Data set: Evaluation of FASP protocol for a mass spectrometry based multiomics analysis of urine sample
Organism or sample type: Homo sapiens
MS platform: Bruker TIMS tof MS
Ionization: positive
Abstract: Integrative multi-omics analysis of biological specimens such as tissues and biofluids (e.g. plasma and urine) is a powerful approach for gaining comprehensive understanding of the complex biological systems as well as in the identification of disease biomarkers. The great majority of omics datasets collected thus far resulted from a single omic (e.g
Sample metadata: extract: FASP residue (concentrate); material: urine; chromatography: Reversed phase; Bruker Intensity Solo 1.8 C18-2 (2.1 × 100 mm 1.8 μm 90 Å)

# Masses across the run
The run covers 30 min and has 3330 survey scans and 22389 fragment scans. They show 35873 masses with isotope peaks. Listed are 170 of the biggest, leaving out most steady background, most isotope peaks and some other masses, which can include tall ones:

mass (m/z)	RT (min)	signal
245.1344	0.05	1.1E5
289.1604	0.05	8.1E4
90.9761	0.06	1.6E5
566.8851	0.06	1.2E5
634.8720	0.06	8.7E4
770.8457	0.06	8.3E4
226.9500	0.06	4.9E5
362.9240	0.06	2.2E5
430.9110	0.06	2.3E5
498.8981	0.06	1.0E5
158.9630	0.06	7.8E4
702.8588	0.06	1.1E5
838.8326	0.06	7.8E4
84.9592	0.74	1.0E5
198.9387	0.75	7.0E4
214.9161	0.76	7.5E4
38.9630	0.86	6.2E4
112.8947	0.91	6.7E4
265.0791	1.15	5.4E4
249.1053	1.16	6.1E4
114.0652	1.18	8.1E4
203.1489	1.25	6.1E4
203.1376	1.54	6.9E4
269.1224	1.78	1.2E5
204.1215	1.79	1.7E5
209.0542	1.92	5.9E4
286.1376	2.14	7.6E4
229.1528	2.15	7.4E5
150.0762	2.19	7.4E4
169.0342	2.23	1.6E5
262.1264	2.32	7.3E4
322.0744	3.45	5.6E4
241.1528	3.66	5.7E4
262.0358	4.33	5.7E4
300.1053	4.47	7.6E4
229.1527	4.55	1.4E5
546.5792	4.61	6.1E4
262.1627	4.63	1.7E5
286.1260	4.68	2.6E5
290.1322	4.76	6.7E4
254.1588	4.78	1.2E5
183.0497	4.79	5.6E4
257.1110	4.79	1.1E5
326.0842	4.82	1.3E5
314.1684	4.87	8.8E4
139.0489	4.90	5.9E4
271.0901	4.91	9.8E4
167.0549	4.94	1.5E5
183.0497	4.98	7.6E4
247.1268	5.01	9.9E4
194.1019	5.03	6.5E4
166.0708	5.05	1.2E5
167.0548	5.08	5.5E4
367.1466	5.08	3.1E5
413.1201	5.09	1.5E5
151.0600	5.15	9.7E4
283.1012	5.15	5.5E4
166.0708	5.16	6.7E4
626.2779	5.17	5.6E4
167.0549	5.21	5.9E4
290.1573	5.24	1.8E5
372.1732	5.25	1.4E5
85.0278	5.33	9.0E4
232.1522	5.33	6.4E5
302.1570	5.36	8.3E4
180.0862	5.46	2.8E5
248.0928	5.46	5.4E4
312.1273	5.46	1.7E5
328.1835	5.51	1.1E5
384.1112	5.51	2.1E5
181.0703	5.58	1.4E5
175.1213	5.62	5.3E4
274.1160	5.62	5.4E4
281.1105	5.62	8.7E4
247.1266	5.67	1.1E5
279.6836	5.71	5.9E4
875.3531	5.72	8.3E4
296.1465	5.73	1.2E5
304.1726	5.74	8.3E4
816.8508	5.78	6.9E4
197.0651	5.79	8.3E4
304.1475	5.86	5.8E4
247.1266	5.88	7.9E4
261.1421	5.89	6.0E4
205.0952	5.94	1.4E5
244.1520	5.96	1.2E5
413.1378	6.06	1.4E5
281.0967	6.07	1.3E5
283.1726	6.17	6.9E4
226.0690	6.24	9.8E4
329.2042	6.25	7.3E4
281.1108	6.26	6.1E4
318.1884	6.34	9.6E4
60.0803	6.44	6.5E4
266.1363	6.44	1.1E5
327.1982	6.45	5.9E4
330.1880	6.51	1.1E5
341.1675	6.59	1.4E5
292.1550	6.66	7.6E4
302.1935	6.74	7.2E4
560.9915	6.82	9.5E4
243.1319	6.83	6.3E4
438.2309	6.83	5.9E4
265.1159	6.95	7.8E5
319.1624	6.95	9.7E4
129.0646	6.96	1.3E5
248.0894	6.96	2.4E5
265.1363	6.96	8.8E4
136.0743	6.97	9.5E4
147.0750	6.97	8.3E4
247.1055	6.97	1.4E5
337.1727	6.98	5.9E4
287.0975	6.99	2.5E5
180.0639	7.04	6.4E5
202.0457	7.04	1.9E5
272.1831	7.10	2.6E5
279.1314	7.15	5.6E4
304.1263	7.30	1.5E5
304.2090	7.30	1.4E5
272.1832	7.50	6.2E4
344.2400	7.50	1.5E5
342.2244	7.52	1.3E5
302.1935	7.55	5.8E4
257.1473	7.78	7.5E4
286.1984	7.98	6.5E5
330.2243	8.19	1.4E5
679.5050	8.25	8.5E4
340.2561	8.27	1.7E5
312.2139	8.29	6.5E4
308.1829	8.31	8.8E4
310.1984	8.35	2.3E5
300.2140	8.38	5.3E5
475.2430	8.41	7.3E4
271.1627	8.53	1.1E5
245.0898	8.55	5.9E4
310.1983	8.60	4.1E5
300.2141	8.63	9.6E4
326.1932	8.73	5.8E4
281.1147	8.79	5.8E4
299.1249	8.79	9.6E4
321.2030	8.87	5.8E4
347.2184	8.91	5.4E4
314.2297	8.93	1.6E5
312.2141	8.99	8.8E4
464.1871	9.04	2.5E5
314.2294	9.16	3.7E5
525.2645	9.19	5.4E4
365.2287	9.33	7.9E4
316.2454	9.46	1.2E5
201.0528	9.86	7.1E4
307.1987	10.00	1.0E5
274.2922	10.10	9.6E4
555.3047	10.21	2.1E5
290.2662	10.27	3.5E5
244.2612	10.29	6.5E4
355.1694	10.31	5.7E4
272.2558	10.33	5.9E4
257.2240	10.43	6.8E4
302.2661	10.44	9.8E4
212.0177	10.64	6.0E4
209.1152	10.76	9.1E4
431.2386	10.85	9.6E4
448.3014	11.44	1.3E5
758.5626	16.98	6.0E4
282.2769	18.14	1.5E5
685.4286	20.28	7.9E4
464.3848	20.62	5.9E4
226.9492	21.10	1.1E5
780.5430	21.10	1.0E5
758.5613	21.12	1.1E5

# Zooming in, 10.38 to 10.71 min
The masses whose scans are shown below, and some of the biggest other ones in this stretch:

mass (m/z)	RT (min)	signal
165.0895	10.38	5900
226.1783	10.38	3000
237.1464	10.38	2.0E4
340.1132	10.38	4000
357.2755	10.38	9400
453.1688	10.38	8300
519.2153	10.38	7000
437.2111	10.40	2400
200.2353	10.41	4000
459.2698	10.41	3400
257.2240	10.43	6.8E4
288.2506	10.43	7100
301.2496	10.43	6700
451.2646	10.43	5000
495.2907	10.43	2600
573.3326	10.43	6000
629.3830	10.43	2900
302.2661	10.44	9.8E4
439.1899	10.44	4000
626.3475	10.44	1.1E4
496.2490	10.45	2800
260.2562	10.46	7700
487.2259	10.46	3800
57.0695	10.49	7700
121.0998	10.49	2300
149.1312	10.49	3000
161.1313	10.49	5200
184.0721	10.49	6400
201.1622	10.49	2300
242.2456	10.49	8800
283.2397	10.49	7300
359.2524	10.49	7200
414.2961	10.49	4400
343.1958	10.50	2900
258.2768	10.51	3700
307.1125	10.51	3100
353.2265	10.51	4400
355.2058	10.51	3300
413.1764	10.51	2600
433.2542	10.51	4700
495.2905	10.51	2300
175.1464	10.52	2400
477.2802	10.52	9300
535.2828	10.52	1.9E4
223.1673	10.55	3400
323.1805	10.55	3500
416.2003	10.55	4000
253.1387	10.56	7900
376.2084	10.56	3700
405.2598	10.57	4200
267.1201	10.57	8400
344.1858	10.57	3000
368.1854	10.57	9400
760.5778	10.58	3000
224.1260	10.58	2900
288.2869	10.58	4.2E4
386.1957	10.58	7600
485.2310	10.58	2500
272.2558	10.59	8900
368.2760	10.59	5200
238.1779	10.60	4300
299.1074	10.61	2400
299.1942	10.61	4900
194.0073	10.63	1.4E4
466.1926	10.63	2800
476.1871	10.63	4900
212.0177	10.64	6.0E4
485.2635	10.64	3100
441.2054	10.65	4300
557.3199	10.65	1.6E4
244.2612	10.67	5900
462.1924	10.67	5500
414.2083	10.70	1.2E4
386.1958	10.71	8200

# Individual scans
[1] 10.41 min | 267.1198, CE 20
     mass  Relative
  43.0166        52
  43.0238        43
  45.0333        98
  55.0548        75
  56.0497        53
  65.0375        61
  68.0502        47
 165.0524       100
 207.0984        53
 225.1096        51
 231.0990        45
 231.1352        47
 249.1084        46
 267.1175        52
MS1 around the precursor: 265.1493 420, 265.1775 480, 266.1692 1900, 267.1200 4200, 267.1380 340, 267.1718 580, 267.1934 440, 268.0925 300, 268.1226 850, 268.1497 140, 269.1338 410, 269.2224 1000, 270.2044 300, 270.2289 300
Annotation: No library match. No confident formula. Neutral losses: 2 H2O to 231.0990, C2H2O to 225.1096. Small ions: 45.0333 C2H5O+.

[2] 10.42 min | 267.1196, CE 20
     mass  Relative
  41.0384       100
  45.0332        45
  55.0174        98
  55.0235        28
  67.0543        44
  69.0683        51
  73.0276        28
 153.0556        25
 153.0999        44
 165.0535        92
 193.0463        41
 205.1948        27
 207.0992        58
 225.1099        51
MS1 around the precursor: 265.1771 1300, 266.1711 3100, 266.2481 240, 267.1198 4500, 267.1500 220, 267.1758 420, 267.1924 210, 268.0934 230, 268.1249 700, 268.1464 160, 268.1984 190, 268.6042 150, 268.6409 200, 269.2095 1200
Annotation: Best ion formula, uncertain: C14H19O5+.
Peak formulas, by exact mass: 41.0384 C3H5+ | 45.0332 C2H5O+ | 55.0174 C3H3O+ | 67.0543 C5H7+ | 73.0276 C3H5O2+ (loss of C11H14O3) | 165.0535 C9H9O3+ (loss of C5H10O2) | 207.0992 C12H15O3+ (loss of C2H4O2) | 225.1099 C12H17O4+ (loss of C2H2O)

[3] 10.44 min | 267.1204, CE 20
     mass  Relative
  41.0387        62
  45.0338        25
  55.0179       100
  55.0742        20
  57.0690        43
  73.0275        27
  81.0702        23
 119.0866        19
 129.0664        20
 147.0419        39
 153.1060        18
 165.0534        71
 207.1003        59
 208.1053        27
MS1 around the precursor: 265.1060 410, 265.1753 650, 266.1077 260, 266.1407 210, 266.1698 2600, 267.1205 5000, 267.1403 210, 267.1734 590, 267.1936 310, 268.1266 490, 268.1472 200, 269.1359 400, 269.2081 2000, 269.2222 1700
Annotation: Best ion formula, uncertain: C14H19O5+.
Peak formulas, by exact mass: 41.0387 C3H5+ | 45.0338 C2H5O+ | 55.0179 C3H3O+ | 57.0690 C4H9+ | 73.0275 C3H5O2+ (loss of C11H14O3) | 81.0702 C6H9+ (loss of C8H10O5) | 165.0534 C9H9O3+ (loss of C5H10O2) | 207.1003 C12H15O3+ (loss of C2H4O2)
Ranked candidates: 2-[4-[(E)-oct-1-enyl]-2,5-dioxofuran-3-yl]acetic acid, CCCCCCC=CC1=C(CC(=O)O)C(=O)OC1=O as [M+H]+, p=0.13 | Pyrenocine l, CCCC(Cc1oc(=O)cc(OC)c1CO)OC(C)=O as [M+H-H2O]+, p=0.03 | other, p=0.84

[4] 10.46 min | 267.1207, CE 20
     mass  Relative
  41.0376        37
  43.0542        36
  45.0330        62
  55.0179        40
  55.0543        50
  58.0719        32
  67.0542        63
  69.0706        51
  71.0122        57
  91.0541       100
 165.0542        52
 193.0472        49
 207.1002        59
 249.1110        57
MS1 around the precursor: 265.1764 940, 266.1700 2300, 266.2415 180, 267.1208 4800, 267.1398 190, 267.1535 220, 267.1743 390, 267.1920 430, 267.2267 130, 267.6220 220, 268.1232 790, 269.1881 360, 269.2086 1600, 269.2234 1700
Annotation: Best ion formula, uncertain: C14H19O5+.
Peak formulas, by exact mass: 41.0376 C3H5+ | 43.0542 C3H7+ | 45.0330 C2H5O+ | 55.0179 C3H3O+ | 55.0543 C4H7+ | 67.0542 C5H7+ | 71.0122 C3H3O2+ (loss of C11H16O3) | 91.0541 C7H7+ (loss of C7H12O5) | 165.0542 C9H9O3+ (loss of C5H10O2) | 193.0472 C10H9O4+ (loss of C4H10O) | 207.1002 C12H15O3+ (loss of C2H4O2) | 249.1110 C14H17O4+ (loss of H2O)

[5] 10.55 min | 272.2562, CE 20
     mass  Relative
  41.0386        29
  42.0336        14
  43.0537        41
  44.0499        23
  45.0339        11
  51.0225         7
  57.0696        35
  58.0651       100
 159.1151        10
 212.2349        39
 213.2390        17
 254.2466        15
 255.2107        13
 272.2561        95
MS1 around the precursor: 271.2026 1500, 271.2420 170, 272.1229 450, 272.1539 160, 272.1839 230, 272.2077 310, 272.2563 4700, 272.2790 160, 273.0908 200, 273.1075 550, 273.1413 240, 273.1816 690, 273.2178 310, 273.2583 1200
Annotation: Composition C16H34NO2+; not identified further.
Peak formulas, by exact mass: 41.0386 C3H5+ | 42.0336 C2H4N+ | 43.0537 C3H7+ | 44.0499 C2H6N+ | 45.0339 C2H5O+ | 51.0225 C4H3+ | 57.0696 C4H9+ | 58.0651 C3H8N+ | 212.2349 C14H30N+ (loss of C2H4O2) | 254.2466 C16H32NO+ (loss of H2O) | 272.2561 precursor
Ranked candidates for C16H33NO2 [M+H]+: 2-(Dodecyldimethylammonio)acetate, CCCCCCCCCCCC[N+](C)(C)CC(=O)[O-], p=0.14 | other, p=0.86

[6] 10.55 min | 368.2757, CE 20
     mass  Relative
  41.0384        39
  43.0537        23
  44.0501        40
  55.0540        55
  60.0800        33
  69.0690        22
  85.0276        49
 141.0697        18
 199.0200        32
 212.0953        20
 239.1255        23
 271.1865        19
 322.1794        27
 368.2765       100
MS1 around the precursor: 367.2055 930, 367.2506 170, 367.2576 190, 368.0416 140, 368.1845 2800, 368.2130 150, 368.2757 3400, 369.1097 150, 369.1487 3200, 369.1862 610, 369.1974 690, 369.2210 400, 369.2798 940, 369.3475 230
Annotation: Best ion formula, uncertain: C21H38NO4+. Likely class: Fatty Acyls. The spectrum may be mixed.
Peak formulas, by exact mass: 41.0384 C3H5+ | 43.0537 C3H7+ | 44.0501 C2H6N+ | 55.0540 C4H7+ | 60.0800 C3H10N+ | 69.0690 C5H9+ | 85.0276 C4H5O2+ | 141.0697 C11H9+ | 239.1255 C13H19O4+ (loss of C8H19N) | 368.2765 precursor

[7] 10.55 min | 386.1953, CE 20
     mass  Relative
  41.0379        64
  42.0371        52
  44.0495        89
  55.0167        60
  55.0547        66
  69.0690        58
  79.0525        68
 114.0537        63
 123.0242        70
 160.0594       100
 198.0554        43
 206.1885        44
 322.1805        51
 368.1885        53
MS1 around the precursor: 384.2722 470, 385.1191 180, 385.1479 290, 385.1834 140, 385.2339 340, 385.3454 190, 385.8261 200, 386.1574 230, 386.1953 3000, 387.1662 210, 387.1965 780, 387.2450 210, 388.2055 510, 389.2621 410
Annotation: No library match. No confident formula. Neutral losses: CH2O2 + H2O to 322.1805. Small ions: 160.0594 C6H10NO4+, 114.0537 C5H8NO2+, 69.0690 C5H9+, 44.0495 C2H6N+, 41.0379 C3H5+.

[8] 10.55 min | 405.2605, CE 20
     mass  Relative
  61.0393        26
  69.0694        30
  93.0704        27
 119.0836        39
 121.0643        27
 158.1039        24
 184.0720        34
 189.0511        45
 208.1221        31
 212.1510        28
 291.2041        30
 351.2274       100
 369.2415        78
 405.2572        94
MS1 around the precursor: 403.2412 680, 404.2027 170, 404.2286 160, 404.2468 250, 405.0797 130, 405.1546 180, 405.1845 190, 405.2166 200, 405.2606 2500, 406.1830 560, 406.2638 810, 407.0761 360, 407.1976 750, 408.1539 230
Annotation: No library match. No confident formula. Neutral losses: 2 H2O to 369.2415. Small ions: 121.0643 C8H9O+, 69.0694 C5H9+.

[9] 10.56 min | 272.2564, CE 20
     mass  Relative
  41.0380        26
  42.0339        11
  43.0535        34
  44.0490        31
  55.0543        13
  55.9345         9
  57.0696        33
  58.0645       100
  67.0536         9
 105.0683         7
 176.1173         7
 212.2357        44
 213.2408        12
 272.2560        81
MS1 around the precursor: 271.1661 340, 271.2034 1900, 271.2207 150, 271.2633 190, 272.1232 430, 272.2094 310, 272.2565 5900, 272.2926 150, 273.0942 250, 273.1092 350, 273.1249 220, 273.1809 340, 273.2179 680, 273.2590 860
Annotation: Composition C16H34NO2+; not identified further. This scan alone may not settle the call.
Peak formulas, by exact mass: 41.0380 C3H5+ | 42.0339 C2H4N+ | 43.0535 C3H7+ | 44.0490 C2H6N+ | 55.0543 C4H7+ | 57.0696 C4H9+ | 58.0645 C3H8N+ | 67.0536 C5H7+ | 105.0683 C8H9+ | 212.2357 C14H30N+ (loss of C2H4O2) | 272.2560 precursor

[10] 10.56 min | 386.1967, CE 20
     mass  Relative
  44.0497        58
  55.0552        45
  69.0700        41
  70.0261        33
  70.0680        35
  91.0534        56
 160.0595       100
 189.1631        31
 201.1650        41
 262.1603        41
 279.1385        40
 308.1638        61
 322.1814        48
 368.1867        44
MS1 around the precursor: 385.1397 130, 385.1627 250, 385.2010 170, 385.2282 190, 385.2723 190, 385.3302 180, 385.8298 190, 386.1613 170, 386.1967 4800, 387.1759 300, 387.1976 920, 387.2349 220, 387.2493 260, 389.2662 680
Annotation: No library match. Tentative formulas, best first: C19H32NO5S+, score 0.24. Neutral losses: H2O to 368.1867, CH2O2 + H2O to 322.1814. Small ions: 160.0595 C6H10NO4+, 91.0534 C7H7+, 44.0497 C2H6N+. Commonly read as 91.0534 (benzyl or tropylium), though other structures fit.

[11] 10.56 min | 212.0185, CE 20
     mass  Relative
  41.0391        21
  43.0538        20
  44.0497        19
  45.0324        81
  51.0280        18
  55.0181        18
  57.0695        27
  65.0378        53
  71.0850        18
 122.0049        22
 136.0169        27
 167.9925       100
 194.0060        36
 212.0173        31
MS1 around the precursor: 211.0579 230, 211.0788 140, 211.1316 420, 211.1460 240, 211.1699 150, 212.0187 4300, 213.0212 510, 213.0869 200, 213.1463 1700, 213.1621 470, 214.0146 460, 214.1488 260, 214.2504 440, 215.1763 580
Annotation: [M+H]+ of C9H9NOS2; best candidate, uncertain: 2-(1,3-benzothiazol-2-ylsulfanyl)ethanol, OCCSc1nc2ccccc2s1. This scan alone may not settle the call.
Peak formulas, by exact mass: 41.0391 C3H5+ (loss of C6H5NOS2) | 43.0538 C3H7+ (loss of C6H3NOS2) | 44.0497 C2H6N+ (loss of C7H4OS2) | 45.0324 C2H5O+ (loss of C7H5NS2) | 55.0181 C3H3O+ (loss of C6H7NS2) | 65.0378 C5H5+ (loss of C4H5NOS2) | 122.0049 C6H4NS+ (loss of C3H6OS) | 167.9925 C7H6NS2+ (loss of C2H4O) | 212.0173 precursor
Ranked candidates for C9H9NOS2 [M+H]+: 2-(1,3-benzothiazol-2-ylsulfanyl)ethanol, OCCSc1nc2ccccc2s1, p=0.58 | other, p=0.42

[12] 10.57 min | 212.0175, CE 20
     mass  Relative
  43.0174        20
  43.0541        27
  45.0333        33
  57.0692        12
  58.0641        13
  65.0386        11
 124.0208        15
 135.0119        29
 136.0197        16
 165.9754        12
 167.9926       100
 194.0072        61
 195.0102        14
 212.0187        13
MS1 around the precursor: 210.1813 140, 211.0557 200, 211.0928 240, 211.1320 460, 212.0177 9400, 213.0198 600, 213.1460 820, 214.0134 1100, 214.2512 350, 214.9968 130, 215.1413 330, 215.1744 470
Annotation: [M+H]+ of C9H9NOS2; best candidate, uncertain: 2-(1,3-benzothiazol-2-ylsulfanyl)ethanol, OCCSc1nc2ccccc2s1.
Peak formulas, by exact mass: 43.0174 C2H3O+ (loss of C7H7NS2) | 43.0541 C3H7+ (loss of C6H3NOS2) | 45.0333 C2H5O+ (loss of C7H5NS2) | 65.0386 C5H5+ (loss of C4H5NOS2) | 124.0208 C6H6NS+ (loss of C3H4OS) | 135.0119 C7H5NS+• | 136.0197 C7H6NS+ (loss of C2H4OS) | 167.9926 C7H6NS2+ (loss of C2H4O) | 194.0072 C9H8NS2+ (loss of H2O) | 212.0187 precursor
Ranked candidates for C9H9NOS2 [M+H]+: 2-(1,3-benzothiazol-2-ylsulfanyl)ethanol, OCCSc1nc2ccccc2s1, p=0.61 | other, p=0.39

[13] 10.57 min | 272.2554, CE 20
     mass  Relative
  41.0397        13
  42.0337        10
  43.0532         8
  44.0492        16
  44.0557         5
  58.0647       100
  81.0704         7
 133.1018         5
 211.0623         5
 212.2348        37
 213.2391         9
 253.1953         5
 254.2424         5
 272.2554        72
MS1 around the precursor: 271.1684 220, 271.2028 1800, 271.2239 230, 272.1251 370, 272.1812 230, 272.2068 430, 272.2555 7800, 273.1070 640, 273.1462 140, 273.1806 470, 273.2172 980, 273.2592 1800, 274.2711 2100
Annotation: Best ion formula, uncertain: C16H34NO2+.
Peak formulas, by exact mass: 42.0337 C2H4N+ | 43.0532 C3H7+ | 44.0492 C2H6N+ | 58.0647 C3H8N+ | 212.2348 C14H30N+ (loss of C2H4O2) | 272.2554 precursor

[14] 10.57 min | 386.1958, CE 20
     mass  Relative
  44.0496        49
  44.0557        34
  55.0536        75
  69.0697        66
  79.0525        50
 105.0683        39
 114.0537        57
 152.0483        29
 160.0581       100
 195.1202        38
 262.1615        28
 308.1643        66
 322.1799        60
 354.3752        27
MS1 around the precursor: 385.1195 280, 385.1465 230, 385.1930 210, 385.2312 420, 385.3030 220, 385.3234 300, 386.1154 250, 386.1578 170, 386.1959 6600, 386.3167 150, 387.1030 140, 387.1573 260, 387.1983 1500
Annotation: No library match. No confident formula. Neutral losses: CH2O2 + H2O to 322.1799. Small ions: 114.0537 C5H8NO2+, 69.0697 C5H9+, 55.0536 C4H7+, 44.0496 C2H6N+.

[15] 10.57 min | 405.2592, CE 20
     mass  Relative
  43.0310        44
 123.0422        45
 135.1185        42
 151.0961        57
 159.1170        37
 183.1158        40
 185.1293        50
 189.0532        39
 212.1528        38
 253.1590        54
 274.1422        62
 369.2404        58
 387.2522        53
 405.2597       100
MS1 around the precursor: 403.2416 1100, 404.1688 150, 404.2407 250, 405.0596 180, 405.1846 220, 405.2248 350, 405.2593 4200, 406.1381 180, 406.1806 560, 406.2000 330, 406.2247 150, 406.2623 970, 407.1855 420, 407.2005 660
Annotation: Best ion formula, uncertain: C24H37O5+. Some main peaks are unassigned, so the spectrum may be mixed.

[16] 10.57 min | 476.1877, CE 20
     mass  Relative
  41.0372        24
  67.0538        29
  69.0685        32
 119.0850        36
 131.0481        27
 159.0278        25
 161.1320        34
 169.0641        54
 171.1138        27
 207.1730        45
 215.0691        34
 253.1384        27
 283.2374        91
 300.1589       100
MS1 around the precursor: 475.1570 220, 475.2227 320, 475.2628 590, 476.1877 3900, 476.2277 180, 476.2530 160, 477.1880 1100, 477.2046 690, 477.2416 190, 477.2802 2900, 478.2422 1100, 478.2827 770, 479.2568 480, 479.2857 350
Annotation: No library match. Tentative formulas, best first: C19H37NNaO7P2+, score 0.27. Neutral losses: C6H8O6 to 300.1589. Small ions: 159.0278 C6H7O5+, 119.0850 C9H11+, 67.0538 C5H7+.

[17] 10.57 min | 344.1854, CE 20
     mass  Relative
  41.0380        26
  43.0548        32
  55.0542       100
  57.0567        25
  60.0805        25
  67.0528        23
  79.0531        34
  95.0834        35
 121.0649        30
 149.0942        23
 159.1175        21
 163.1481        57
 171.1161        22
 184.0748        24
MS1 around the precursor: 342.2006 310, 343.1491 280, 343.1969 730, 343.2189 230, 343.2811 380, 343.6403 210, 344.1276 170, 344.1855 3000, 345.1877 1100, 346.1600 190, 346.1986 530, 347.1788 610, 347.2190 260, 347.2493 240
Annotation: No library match. No confident formula. Small ions: 171.1161 C13H15+, 79.0531 C6H7+, 60.0805 C3H10N+, 55.0542 C4H7+, 41.0380 C3H5+.

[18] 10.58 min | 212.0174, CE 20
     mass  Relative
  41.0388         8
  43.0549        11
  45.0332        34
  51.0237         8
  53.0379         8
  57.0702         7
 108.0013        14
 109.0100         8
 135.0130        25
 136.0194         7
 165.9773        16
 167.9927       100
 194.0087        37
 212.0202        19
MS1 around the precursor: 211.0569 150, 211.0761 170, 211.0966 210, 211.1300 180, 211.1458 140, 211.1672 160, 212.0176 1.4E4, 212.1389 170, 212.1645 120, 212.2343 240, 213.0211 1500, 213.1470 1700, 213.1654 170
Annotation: [M+H]+ of C9H9NOS2; best candidate, uncertain: 2-(1,3-benzothiazol-2-ylsulfanyl)ethanol, OCCSc1nc2ccccc2s1.
Peak formulas, by exact mass: 41.0388 C3H5+ (loss of C6H5NOS2) | 43.0549 C3H7+ (loss of C6H3NOS2) | 45.0332 C2H5O+ (loss of C7H5NS2) | 53.0379 C4H5+ (loss of C5H5NOS2) | 108.0013 C6H4S+• | 109.0100 C6H5S+ (loss of C3H5NOS) | 135.0130 C7H5NS+• | 165.9773 C7H4NS2+ (loss of C2H6O) | 167.9927 C7H6NS2+ (loss of C2H4O) | 194.0087 C9H8NS2+ (loss of H2O) | 212.0202 precursor
Ranked candidates for C9H9NOS2 [M+H]+: 2-(1,3-benzothiazol-2-ylsulfanyl)ethanol, OCCSc1nc2ccccc2s1, p=0.61 | other, p=0.39

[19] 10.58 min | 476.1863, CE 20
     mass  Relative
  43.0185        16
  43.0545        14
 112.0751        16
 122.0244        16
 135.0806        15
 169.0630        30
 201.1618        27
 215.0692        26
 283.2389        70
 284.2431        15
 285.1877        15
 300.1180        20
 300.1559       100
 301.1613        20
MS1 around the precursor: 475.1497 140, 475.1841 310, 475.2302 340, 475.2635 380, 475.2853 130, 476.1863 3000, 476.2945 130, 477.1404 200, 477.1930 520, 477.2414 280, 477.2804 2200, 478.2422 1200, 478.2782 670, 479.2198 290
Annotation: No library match. No confident formula. Neutral losses: C6H8O6 to 300.1559. Small ions: 112.0751 C6H10NO+.

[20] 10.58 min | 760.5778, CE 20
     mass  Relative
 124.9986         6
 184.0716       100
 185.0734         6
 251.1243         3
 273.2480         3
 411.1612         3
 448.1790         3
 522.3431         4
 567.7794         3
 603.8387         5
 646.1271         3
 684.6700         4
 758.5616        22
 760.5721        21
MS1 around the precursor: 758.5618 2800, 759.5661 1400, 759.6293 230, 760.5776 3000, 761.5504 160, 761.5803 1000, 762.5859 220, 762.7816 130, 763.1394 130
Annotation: Lipid: PC 34:1 (C42H82NO8P, [M+H]+). Only the total of carbons and double bonds is known.
Peak formulas, by exact mass: 124.9986 C2H6O4P+ | 184.0716 C5H15NO4P+ | 760.5721 precursor

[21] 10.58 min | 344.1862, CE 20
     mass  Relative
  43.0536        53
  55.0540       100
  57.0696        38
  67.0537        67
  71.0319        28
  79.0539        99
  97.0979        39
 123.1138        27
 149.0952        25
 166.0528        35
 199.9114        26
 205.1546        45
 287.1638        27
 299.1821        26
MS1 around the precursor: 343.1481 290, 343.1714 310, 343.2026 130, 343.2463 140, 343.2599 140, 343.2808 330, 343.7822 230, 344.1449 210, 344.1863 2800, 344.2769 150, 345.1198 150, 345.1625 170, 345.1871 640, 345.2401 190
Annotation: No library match. Tentative formulas, best first: C17H30NO4S+, score 0.22. Small ions: 149.0952 C10H13O+, 79.0539 C6H7+, 67.0537 C5H7+, 57.0696 C4H9+, 55.0540 C4H7+, 43.0536 C3H7+.

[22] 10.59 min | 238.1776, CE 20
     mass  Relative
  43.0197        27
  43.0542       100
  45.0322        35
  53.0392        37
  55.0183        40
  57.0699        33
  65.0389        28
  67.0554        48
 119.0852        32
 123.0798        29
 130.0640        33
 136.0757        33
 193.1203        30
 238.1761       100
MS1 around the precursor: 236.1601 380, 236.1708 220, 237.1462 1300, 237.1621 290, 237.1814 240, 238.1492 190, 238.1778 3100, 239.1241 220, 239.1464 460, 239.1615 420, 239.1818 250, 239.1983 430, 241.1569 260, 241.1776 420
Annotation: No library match. No confident formula. Neutral losses: C2H7N to 193.1203. Small ions: 123.0798 C8H11O+, 57.0699 C4H9+, 43.0542 C3H7+.

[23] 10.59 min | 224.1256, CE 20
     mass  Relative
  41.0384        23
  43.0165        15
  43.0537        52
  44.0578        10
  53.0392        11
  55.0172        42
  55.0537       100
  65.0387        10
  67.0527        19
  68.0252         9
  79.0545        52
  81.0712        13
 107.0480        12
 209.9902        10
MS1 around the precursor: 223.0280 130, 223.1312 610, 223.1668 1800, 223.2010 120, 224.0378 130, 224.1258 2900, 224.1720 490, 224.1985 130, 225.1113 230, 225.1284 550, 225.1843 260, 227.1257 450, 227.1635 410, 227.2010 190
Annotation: Composition C12H18NO3+; not identified further.
Peak formulas, by exact mass: 41.0384 C3H5+ (loss of C9H13NO3) | 43.0537 C3H7+ (loss of C9H11NO3) | 55.0172 C3H3O+ (loss of C9H15NO2) | 55.0537 C4H7+ (loss of C8H11NO3) | 65.0387 C5H5+ (loss of C7H13NO3) | 79.0545 C6H7+ (loss of C6H11NO3) | 107.0480 C7H7O+ (loss of C5H11NO2)

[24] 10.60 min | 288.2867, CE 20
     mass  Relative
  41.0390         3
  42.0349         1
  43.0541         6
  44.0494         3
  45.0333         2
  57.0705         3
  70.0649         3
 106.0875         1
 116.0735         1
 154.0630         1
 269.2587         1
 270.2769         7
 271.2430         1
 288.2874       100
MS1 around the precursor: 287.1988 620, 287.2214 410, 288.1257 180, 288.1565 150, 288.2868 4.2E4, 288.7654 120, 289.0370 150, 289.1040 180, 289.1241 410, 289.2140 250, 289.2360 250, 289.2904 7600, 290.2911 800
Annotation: Best ion formula, uncertain: C17H38NO2+.
Peak formulas, by exact mass: 41.0390 C3H5+ | 43.0541 C3H7+ | 44.0494 C2H6N+ | 45.0333 C2H5O+ | 57.0705 C4H9+ | 70.0649 C4H8N+ | 270.2769 C17H36NO+ (loss of H2O) | 288.2874 precursor

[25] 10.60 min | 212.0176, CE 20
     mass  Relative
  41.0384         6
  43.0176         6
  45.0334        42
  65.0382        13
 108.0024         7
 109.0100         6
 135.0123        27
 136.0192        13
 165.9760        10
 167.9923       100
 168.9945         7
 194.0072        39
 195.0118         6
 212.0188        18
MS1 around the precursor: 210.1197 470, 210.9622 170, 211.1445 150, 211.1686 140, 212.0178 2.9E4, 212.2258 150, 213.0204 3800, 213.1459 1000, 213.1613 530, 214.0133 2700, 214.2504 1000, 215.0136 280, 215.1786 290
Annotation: [M+H]+ of C9H9NOS2; best candidate, uncertain: 2-(1,3-benzothiazol-2-ylsulfanyl)ethanol, OCCSc1nc2ccccc2s1. Likely class: Benzothiazoles.
Peak formulas, by exact mass: 41.0384 C3H5+ (loss of C6H5NOS2) | 43.0176 C2H3O+ (loss of C7H7NS2) | 45.0334 C2H5O+ (loss of C7H5NS2) | 65.0382 C5H5+ (loss of C4H5NOS2) | 109.0100 C6H5S+ (loss of C3H5NOS) | 135.0123 C7H5NS+• | 165.9760 C7H4NS2+ (loss of C2H6O) | 167.9923 C7H6NS2+ (loss of C2H4O) | 194.0072 C9H8NS2+ (loss of H2O) | 212.0188 precursor
Ranked candidates for C9H9NOS2 [M+H]+: 2-(1,3-benzothiazol-2-ylsulfanyl)ethanol, OCCSc1nc2ccccc2s1, p=0.63 | other, p=0.37

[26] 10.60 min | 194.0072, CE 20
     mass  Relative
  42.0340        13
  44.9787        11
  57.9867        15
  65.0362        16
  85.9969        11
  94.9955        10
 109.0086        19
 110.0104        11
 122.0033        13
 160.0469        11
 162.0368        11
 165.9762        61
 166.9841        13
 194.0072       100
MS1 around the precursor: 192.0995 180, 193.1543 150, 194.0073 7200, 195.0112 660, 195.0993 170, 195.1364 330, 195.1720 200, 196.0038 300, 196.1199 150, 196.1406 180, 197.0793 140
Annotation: Comes out with scan 12, whose fragments include this mass, so it may be a piece formed before the scan. Going by this scan only: [M+H-H2O]+ of C9H9NOS2; best candidate, uncertain: 2-(1,3-benzothiazol-2-ylsulfanyl)ethanol, OCCSc1nc2ccccc2s1. Likely class: Benzothiazoles. This ion alone may not settle the call.
Peak formulas, by exact mass: 42.0340 C2H4N+ (loss of C7H4S2) | 44.9787 CHS+ (loss of C8H7NS) | 162.0368 C9H8NS+ (loss of S) | 165.9762 C7H4NS2+ (loss of C2H4) | 166.9841 C7H5NS2+• | 194.0072 precursor

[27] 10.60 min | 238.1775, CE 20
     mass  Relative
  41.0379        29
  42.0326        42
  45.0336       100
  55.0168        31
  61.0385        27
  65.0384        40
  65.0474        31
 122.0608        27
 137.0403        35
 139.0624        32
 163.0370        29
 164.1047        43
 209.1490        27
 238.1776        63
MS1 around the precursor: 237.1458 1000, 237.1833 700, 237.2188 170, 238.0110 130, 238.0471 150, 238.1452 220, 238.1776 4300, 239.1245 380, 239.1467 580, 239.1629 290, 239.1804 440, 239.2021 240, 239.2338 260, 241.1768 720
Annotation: Best ion formula, uncertain: C14H24NO2+. This scan alone may not settle the call.
Peak formulas, by exact mass: 41.0379 C3H5+ (loss of C11H19NO2) | 42.0326 C2H4N+ (loss of C12H20O2) | 45.0336 C2H5O+ (loss of C12H19NO) | 55.0168 C3H3O+ (loss of C11H21NO) | 65.0384 C5H5+ (loss of C9H19NO2) | 139.0624 C7H9NO2+• | 238.1776 precursor

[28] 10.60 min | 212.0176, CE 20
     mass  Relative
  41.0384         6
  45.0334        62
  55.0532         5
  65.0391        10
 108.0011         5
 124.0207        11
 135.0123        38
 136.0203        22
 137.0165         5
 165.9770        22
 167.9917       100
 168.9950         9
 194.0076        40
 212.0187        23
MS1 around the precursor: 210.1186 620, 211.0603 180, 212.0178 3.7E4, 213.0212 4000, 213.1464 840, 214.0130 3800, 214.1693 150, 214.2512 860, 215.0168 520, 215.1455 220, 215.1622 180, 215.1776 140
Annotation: [M+H]+ of C9H9NOS2; best candidate, uncertain: 2-(1,3-benzothiazol-2-ylsulfanyl)ethanol, OCCSc1nc2ccccc2s1. Likely class: Benzothiazoles.
Peak formulas, by exact mass: 41.0384 C3H5+ (loss of C6H5NOS2) | 45.0334 C2H5O+ (loss of C7H5NS2) | 55.0532 C4H7+ (loss of C5H3NOS2) | 65.0391 C5H5+ (loss of C4H5NOS2) | 124.0207 C6H6NS+ (loss of C3H4OS) | 135.0123 C7H5NS+• | 136.0203 C7H6NS+ (loss of C2H4OS) | 165.9770 C7H4NS2+ (loss of C2H6O) | 167.9917 C7H6NS2+ (loss of C2H4O) | 194.0076 C9H8NS2+ (loss of H2O) | 212.0187 precursor
Ranked candidates for C9H9NOS2 [M+H]+: 2-(1,3-benzothiazol-2-ylsulfanyl)ethanol, OCCSc1nc2ccccc2s1, p=0.63 | other, p=0.37

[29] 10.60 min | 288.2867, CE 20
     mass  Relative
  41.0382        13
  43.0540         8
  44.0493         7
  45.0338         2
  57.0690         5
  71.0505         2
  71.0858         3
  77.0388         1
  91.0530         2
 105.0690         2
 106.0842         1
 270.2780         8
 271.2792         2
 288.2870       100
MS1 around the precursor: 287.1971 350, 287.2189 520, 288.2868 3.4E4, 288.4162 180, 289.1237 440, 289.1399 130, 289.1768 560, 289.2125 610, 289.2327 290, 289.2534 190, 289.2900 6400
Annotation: Composition C17H38NO2+; not identified further.
Peak formulas, by exact mass: 41.0382 C3H5+ | 43.0540 C3H7+ | 44.0493 C2H6N+ | 45.0338 C2H5O+ | 57.0690 C4H9+ | 71.0858 C5H11+ | 270.2780 C17H36NO+ (loss of H2O) | 288.2870 precursor
Ranked candidates for C17H34O2 [M+NH4]+: FA 17:0, CCCCCCCCCCCCCCCCC(=O)O, p=0.12 | other, p=0.88

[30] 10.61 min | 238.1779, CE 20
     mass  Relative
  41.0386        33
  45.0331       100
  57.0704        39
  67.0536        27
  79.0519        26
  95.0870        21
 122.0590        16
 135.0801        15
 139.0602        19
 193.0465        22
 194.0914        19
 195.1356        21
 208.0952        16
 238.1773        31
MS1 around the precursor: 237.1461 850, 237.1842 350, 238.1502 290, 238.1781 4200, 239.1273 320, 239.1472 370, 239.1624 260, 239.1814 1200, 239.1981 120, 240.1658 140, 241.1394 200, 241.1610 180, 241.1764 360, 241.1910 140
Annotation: Best ion formula, uncertain: C14H24NO2+.
Peak formulas, by exact mass: 41.0386 C3H5+ (loss of C11H19NO2) | 45.0331 C2H5O+ (loss of C12H19NO) | 57.0704 C4H9+ (loss of C10H15NO2) | 67.0536 C5H7+ (loss of C9H17NO2) | 122.0590 C7H8NO+ (loss of C7H16O) | 135.0801 C9H11O+ (loss of C5H13NO) | 195.1356 C12H19O2+ (loss of C2H5N) | 238.1773 precursor

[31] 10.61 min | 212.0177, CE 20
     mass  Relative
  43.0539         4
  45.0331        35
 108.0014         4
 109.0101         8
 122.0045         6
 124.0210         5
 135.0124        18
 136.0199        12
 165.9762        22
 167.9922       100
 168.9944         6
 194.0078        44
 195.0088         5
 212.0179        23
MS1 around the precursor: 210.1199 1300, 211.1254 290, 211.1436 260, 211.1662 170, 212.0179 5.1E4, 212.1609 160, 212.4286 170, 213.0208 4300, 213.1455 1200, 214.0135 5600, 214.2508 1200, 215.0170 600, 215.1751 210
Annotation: Likely 2-(1,3-benzothiazol-2-ylsulfanyl)ethanol, OCCSc1nc2ccccc2s1 (C9H9NOS2, [M+H]+). Likely class: Benzothiazoles.
Peak formulas, by exact mass: 45.0331 C2H5O+ (loss of C7H5NS2) | 109.0101 C6H5S+ (loss of C3H5NOS) | 122.0045 C6H4NS+ (loss of C3H6OS) | 124.0210 C6H6NS+ (loss of C3H4OS) | 135.0124 C7H5NS+• | 136.0199 C7H6NS+ from *c1nc2ccccc2s1 | 165.9762 C7H4NS2+ (loss of C2H6O) | 167.9922 C7H6NS2+ (loss of C2H4O) | 194.0078 C9H8NS2+ (loss of H2O) | 212.0179 precursor
Ranked candidates for C9H9NOS2 [M+H]+: 2-(1,3-benzothiazol-2-ylsulfanyl)ethanol, OCCSc1nc2ccccc2s1, p=0.71 | 1-(1,3-benzothiazol-2-ylsulfanyl)ethanol, CC(O)Sc1nc2ccccc2s1, p=0.03 | 2-(2,1-benzothiazol-3-ylsulfanyl)ethanol, OCCSc1snc2ccccc12, p=0.03 | other, p=0.23

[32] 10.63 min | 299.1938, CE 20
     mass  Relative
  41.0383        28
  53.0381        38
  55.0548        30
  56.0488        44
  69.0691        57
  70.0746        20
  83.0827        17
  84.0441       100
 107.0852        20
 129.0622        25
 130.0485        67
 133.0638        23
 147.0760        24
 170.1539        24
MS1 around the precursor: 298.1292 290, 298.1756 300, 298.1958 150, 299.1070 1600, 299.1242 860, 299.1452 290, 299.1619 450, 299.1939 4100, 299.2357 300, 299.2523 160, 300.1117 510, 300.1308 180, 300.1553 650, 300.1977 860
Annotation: Composition C15H27N2O4+; not identified further. Likely class: Carboxylic acids and derivatives.
Peak formulas, by exact mass: 41.0383 C3H5+ | 53.0381 C4H5+ | 56.0488 C3H6N+ | 69.0691 C5H9+ | 84.0441 C4H6NO+ | 107.0852 C8H11+ (loss of C7H16N2O4) | 130.0485 C5H8NO3+ (loss of C10H19NO) | 133.0638 C9H9O+ | 147.0760 C5H11N2O3+ (loss of C10H16O)

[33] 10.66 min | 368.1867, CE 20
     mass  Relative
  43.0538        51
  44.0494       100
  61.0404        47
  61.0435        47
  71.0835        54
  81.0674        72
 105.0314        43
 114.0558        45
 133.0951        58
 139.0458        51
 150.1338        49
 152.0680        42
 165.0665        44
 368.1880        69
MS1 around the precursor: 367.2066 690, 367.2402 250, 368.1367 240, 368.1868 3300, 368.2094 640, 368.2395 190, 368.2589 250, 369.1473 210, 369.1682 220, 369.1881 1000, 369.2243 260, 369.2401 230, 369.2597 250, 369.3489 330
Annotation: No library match. No confident formula. Small ions: 44.0494 C2H6N+, 43.0538 C3H7+.

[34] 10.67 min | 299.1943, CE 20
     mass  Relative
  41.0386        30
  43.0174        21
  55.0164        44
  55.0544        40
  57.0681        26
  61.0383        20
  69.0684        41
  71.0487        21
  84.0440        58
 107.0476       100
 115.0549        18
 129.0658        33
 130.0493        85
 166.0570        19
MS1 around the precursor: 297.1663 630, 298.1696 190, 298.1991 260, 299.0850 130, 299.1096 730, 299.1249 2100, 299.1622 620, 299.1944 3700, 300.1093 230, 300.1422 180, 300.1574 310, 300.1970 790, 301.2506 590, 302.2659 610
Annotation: Best ion formula, uncertain: C15H27N2O4+. Likely class: Carboxylic acids and derivatives. The spectrum may be mixed.
Peak formulas, by exact mass: 41.0386 C3H5+ | 43.0174 C2H3O+ | 55.0164 C3H3O+ | 55.0544 C4H7+ | 71.0487 C4H7O+ | 84.0440 C4H6NO+ | 107.0476 C7H7O+ (loss of C8H20N2O3) | 129.0658 C5H9N2O2+ (loss of C10H18O2) | 130.0493 C5H8NO3+ (loss of C10H19NO)

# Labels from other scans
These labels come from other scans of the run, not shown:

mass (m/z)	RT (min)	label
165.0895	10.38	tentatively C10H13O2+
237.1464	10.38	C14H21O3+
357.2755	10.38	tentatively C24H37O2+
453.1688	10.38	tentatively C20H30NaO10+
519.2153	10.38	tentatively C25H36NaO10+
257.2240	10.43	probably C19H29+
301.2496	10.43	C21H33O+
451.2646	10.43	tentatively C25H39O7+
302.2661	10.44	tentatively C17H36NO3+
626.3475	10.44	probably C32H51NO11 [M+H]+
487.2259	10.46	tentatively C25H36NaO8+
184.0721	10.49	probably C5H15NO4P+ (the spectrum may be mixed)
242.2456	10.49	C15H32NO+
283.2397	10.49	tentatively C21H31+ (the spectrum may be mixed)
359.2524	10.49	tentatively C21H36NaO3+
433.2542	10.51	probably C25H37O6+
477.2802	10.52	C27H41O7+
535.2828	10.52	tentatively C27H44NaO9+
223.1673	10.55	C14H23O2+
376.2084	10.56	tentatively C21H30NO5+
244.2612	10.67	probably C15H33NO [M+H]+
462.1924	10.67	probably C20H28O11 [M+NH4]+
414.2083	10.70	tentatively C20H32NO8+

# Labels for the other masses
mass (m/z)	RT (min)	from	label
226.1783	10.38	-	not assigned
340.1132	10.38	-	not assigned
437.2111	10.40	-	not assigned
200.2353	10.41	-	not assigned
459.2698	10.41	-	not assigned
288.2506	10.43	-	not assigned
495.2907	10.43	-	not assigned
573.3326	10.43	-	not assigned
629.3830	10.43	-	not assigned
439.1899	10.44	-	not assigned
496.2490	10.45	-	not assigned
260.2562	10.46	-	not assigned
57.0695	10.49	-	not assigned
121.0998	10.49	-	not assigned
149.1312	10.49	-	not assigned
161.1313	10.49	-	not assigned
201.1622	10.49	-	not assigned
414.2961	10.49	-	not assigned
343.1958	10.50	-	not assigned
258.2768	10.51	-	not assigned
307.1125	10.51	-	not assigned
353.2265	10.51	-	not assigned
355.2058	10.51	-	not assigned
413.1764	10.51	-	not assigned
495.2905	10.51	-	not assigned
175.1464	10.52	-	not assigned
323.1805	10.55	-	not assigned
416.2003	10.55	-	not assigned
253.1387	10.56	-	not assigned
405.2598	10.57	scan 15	tentatively C24H37O5+ (the spectrum may be mixed)
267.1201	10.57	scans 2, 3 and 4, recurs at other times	tentatively C14H19O5+ (perhaps background, or a peak's tail)
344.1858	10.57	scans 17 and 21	not assigned
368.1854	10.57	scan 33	not assigned
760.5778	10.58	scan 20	PC 34:1, C42H82NO8P [M+H]+
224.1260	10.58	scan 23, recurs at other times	C12H18NO3+ (perhaps background, or a peak's tail)
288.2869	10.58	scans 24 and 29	tentatively C17H38NO2+
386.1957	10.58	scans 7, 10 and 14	not assigned
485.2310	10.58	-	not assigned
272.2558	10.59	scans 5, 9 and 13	C16H34NO2+
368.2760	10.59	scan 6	tentatively C21H38NO4+ (the spectrum may be mixed)
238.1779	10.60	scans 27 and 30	tentatively C14H24NO2+
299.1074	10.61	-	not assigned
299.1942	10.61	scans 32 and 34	C15H27N2O4+
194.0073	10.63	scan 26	tentatively 2-(1,3-benzothiazol-2-ylsulfanyl)ethanol, C9H9NOS2 [M+H-H2O]+, usually a lab contaminant
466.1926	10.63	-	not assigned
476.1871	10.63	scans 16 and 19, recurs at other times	not assigned (perhaps background, or a peak's tail)
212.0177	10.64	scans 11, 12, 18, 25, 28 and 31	likely 2-(1,3-benzothiazol-2-ylsulfanyl)ethanol, C9H9NOS2 [M+H]+, usually a lab contaminant
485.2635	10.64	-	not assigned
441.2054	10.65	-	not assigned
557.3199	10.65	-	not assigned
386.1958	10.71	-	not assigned